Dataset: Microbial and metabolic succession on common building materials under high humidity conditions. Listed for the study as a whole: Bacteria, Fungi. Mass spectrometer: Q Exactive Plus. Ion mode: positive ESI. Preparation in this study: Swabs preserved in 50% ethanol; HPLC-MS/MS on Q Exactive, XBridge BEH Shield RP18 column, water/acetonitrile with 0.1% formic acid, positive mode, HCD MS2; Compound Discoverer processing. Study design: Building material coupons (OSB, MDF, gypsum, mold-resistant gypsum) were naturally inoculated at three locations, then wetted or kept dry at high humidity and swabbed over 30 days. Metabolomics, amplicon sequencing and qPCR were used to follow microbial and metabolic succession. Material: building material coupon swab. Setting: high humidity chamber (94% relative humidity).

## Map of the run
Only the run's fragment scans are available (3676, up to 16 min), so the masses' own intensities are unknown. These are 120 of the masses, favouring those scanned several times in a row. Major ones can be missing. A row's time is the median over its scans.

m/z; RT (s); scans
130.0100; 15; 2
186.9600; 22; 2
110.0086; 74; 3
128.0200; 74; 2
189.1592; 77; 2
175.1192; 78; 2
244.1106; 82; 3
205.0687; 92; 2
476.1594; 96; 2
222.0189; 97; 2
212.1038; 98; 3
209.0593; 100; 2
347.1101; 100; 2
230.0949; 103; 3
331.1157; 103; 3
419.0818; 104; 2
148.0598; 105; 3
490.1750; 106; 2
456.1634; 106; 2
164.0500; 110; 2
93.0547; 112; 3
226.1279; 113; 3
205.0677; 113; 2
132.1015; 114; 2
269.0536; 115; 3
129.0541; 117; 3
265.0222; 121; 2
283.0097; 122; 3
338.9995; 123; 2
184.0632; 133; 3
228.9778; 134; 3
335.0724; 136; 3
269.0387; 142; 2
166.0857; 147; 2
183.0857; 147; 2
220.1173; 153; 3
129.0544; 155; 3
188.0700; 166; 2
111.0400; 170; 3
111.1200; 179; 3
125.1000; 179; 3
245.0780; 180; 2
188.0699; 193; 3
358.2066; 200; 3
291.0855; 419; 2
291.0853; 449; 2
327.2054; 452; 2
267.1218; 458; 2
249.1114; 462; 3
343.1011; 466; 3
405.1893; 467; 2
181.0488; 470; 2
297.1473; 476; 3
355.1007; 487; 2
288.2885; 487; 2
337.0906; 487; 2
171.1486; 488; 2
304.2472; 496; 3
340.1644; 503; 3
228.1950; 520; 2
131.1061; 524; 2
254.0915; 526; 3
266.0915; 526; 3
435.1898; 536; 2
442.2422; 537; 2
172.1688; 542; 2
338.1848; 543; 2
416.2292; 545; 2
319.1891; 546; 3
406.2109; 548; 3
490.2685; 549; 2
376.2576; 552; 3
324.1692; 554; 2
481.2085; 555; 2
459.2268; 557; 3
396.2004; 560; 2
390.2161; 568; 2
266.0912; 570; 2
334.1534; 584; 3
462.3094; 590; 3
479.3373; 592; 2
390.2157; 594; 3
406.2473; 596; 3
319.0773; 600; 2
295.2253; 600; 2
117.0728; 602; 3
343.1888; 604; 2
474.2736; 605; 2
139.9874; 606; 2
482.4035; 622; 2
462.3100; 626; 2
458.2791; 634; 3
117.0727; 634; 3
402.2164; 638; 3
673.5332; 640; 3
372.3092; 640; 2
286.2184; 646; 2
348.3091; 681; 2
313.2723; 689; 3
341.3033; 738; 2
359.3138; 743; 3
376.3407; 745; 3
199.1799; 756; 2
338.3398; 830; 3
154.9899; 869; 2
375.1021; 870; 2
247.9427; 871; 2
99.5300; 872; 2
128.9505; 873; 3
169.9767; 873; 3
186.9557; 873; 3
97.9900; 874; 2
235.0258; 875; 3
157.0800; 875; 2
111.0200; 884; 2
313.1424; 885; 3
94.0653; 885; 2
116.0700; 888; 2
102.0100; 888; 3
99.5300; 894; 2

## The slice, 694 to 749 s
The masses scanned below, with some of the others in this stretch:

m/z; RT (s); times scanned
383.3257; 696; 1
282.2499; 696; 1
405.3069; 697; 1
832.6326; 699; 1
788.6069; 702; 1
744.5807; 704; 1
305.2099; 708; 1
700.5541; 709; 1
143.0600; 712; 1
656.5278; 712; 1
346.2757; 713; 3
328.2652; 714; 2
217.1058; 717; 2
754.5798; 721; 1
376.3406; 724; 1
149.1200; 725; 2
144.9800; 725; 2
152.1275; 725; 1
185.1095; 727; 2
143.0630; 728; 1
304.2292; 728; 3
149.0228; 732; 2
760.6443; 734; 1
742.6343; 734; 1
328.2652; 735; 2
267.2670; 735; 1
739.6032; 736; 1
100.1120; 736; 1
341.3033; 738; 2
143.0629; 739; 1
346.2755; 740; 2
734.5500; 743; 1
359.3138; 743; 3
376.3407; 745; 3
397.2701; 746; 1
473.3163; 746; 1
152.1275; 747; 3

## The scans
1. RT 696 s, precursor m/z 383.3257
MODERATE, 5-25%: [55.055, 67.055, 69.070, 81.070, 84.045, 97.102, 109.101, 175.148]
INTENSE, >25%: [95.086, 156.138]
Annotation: Best formula C22H42N2O3 as [M+H]+; not identified further.
Peaks: 55.055: C4H7+; 67.055: C5H7+; 69.070: C5H9+; 81.070: C6H9+; 84.045: C4H6NO+; 95.086: C7H11+; 97.102: C7H13+; 109.101: C8H13+; 156.138: C9H18NO+; 175.148: C13H19+

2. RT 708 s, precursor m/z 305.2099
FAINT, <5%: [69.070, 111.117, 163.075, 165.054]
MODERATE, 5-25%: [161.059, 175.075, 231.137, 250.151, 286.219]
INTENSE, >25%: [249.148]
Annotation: Formula C19H28O3, ion [M+H]+. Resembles Flavoglaucin (Oc1cc(CC=C(C)C)c(O)c(C=O)c1CCCCCCC) but not peak for peak; possibly an isomer. The spectrum does not separate it from CCCC=CCCc1c(O)cc(CCC(C)C)c(O)c1C=O. Belongs to Lipids and lipid-like molecules > Prenol lipids.
Peaks: 161.059: C10H9O2+ (C9H20O lost); 163.075: C10H11O2+ (C9H18O lost); 165.054: C9H9O3+ (C10H20 lost); 175.075: C11H11O2+ (C8H18O lost); 231.137: C15H19O2+ (C4H10O lost); 249.148: C15H21O3+ (C4H8 lost)

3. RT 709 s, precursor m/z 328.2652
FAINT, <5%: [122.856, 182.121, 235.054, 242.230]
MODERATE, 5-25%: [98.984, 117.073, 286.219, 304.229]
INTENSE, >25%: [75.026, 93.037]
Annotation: Neutral losses: C3H6 to 286.219. Formula candidates: C19H38NOS+ 0.17.

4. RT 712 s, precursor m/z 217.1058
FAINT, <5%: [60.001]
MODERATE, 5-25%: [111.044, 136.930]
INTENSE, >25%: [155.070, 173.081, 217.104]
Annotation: Low-mass fragments fit 111.044 C6H7O2+. Formula candidates: C10H17O5+ 0.41; C9H14N4NaO+ 0.11.

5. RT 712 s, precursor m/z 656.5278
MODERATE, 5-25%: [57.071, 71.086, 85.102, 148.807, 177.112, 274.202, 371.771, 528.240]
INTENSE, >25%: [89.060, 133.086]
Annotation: Ion C34H74NO10+, likely [M+NH4]+ of C34H70O10; structure open. Class: Organooxygen compounds.
Peaks: 57.071: C4H9+; 71.086: C5H11+; 85.102: C6H13+; 274.202: C14H28NO4+
Chance of each structure for C34H70O10 [M+NH4]+: CCCCCCCCCCCCCCCCOCCOCCOCCOCCOCCOCCOCCOCCOCCO: 51%; something else: 49%

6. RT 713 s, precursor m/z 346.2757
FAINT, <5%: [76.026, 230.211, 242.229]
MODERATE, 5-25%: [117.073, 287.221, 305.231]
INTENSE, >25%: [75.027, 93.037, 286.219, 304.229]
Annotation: Neutral losses: C3H6 to 304.229. Formula candidates: C19H40NO2S+ 0.17.

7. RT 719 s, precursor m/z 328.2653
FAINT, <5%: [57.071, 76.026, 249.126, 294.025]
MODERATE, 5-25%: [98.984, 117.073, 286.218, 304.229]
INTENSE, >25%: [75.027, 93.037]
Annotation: Neutral losses: C3H6 to 286.218. Formula candidates: C19H38NOS+ 0.25.

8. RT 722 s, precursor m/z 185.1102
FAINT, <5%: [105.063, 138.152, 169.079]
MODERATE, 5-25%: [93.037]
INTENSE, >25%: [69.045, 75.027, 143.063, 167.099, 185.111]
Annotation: Neutral losses: H2O to 167.099, C3H6 to 143.063. Low-mass fragments fit 69.045 C3H5N2+.

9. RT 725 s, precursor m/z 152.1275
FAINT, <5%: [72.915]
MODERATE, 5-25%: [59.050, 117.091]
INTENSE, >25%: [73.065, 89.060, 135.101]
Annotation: [M+NH4]+ of C6H14O3, probably 2-(2-Ethoxyethoxy)ethanol, CCOCCOCCO. Class: Organooxygen compounds.
Peaks: 59.050: C3H7O+; 73.065: C4H9O+; 89.060: C4H9O2+; 117.091: C6H13O2+ (H2O + NH3 lost); 135.101: C6H15O3+ (NH3 lost)
Chance of each structure for C6H14O3 [M+NH4]+: 2-(2-Ethoxyethoxy)ethanol, CCOCCOCCO: 81%; something else: 19%

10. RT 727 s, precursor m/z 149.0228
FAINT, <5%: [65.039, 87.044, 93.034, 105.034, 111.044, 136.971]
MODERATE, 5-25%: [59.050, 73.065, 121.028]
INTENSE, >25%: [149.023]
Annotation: Composition C8H5O3+; not identified further.

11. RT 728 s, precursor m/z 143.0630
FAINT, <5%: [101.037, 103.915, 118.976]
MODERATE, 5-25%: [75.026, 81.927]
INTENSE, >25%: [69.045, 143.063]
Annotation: Ion C6H11N2S+, likely [M+H]+ of C6H10N2S; structure open. Class: Azoles.
Peaks: 69.045: C3H5N2+ (C3H6S lost); 75.026: C3H7S+ (C3H4N2 lost); 143.063: C6H11N2S+ (precursor)
Chance of each structure for C6H10N2S [M+H]+: 3-imidazol-1-ylpropane-1-thiol, SCCCn1ccnc1: 48%; 1-imidazol-1-ylpropane-2-thiol, CC(S)Cn1ccnc1: 3%; something else: 49%

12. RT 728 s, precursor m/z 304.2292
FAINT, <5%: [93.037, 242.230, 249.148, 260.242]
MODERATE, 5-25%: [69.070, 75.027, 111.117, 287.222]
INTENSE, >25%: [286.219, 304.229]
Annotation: Neutral losses: H2O to 286.219. Low-mass fragments fit 111.117 C8H15+, 69.070 C5H9+. Formula candidates: C16H34NO2S+ 0.48.

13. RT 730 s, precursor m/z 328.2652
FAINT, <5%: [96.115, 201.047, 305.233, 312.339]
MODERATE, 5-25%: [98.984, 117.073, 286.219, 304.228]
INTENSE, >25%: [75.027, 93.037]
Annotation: Neutral losses: C3H6 to 286.219. Formula candidates: C19H38NOS+ 0.16.

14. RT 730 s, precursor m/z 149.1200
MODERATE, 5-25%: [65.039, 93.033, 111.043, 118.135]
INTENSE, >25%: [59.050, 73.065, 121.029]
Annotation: No annotation.

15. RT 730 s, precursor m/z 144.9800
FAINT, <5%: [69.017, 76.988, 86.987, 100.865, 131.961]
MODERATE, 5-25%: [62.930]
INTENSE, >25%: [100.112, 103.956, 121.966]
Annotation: Reads as inorganic or metal-containing ion.

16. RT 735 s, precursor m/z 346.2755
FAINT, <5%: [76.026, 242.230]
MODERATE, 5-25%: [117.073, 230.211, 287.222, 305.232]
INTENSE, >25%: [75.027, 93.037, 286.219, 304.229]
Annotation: Neutral losses: C3H6 to 304.229. Formula candidates: C19H40NO2S+ 0.12.

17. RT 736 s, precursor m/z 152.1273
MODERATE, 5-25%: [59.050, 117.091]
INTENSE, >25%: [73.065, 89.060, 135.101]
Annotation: [M+NH4]+ of C6H14O3, probably 2-(2-Ethoxyethoxy)ethanol, CCOCCOCCO. Class: Organooxygen compounds.
Peaks: 59.050: C3H7O+; 73.065: C4H9O+; 89.060: C4H9O2+; 117.091: C6H13O2+ (H2O + NH3 lost); 135.101: C6H15O3+ (NH3 lost)
Chance of each structure for C6H14O3 [M+NH4]+: 2-(2-Ethoxyethoxy)ethanol, CCOCCOCCO: 81%; something else: 19%

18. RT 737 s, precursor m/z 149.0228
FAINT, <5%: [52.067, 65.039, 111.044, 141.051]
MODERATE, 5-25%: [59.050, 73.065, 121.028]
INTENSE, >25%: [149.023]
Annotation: Composition C8H5O3+; not identified further.

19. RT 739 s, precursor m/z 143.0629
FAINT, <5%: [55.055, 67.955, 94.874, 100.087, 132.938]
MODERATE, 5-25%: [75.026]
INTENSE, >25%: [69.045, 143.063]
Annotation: Ion formula probably C6H11N2S+.
Peaks: 55.055: C4H7+ (C2H4N2S lost); 69.045: C3H5N2+ (C3H6S lost); 75.026: C3H7S+ (C3H4N2 lost); 143.063: C6H11N2S+ (precursor)

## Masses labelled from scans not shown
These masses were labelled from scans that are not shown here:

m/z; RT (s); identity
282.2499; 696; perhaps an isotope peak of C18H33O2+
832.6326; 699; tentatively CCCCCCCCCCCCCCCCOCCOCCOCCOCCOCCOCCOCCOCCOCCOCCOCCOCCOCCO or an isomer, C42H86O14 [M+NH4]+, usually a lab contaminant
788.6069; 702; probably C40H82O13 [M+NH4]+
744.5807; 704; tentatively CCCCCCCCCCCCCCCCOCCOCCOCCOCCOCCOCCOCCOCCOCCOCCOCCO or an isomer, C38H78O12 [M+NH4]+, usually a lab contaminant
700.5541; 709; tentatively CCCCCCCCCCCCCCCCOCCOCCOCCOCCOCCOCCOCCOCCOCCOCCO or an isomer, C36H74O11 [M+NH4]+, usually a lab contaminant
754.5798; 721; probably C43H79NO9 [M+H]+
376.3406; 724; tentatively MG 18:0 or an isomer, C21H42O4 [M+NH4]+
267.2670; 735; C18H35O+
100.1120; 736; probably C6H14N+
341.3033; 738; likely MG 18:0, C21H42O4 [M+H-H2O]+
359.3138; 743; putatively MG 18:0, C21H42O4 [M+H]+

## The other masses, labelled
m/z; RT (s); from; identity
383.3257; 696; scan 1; probably C22H42N2O3 [M+H]+
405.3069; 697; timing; probably [M+Na]+ of the molecule that gives 383.3257 (C22H42N2O3)
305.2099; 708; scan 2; tentatively Flavoglaucin or an isomer, C19H28O3 [M+H]+
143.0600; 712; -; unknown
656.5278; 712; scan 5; probably C34H70O10 [M+NH4]+
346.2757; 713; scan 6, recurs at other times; unknown (perhaps background, or a peak's tail)
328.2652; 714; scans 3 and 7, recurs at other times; unknown (perhaps background, or a peak's tail)
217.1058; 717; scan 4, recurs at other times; unknown (perhaps background, or a peak's tail)
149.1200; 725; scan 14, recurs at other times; unknown (perhaps background, or a peak's tail)
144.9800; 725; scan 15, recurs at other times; probably an inorganic or metal-containing ion (perhaps background, or a peak's tail)
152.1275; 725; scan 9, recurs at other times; likely 2-(2-Ethoxyethoxy)ethanol, C6H14O3 [M+NH4]+, usually a lab contaminant (perhaps background, or a peak's tail)
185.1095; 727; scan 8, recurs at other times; unknown (perhaps background, or a peak's tail)
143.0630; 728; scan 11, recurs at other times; probably C6H10N2S [M+H]+ (perhaps background, or a peak's tail)
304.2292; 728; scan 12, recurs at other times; unknown (perhaps background, or a peak's tail)
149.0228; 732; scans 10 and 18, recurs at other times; probably C8H5O3+ (perhaps background, or a peak's tail)
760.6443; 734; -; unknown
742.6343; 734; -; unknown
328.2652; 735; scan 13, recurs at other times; unknown (perhaps background, or a peak's tail)
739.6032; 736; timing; probably [2M+Na]+ of the molecule that gives 341.3033 (likely MG 18:0)
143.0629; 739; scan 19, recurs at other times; tentatively C6H11N2S+ (perhaps background, or a peak's tail)
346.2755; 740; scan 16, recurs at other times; unknown (perhaps background, or a peak's tail)
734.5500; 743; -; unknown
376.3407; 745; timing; probably [M+NH4]+ of the molecule that gives 359.3138 (putatively MG 18:0)
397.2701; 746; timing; probably [M+K]+ of the molecule that gives 359.3138 (putatively MG 18:0)
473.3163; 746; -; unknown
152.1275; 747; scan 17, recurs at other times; likely 2-(2-Ethoxyethoxy)ethanol, C6H14O3 [M+NH4]+, usually a lab contaminant (perhaps background, or a peak's tail)

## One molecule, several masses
- At 696 s, 2 masses probably come from one molecule, C22H42N2O3: 383.3257 [M+H]+ and 405.3069 [M+Na]+.
- At 738 s, 2 masses probably come from one molecule, likely MG 18:0 (C21H42O4): 341.3033 [M+H-H2O]+ and 739.6032 [2M+Na]+.
- At 743 s, 3 masses probably come from one molecule, putatively MG 18:0 (C21H42O4): 359.3138 [M+H]+, 376.3407 [M+NH4]+ and 397.2701 [M+K]+.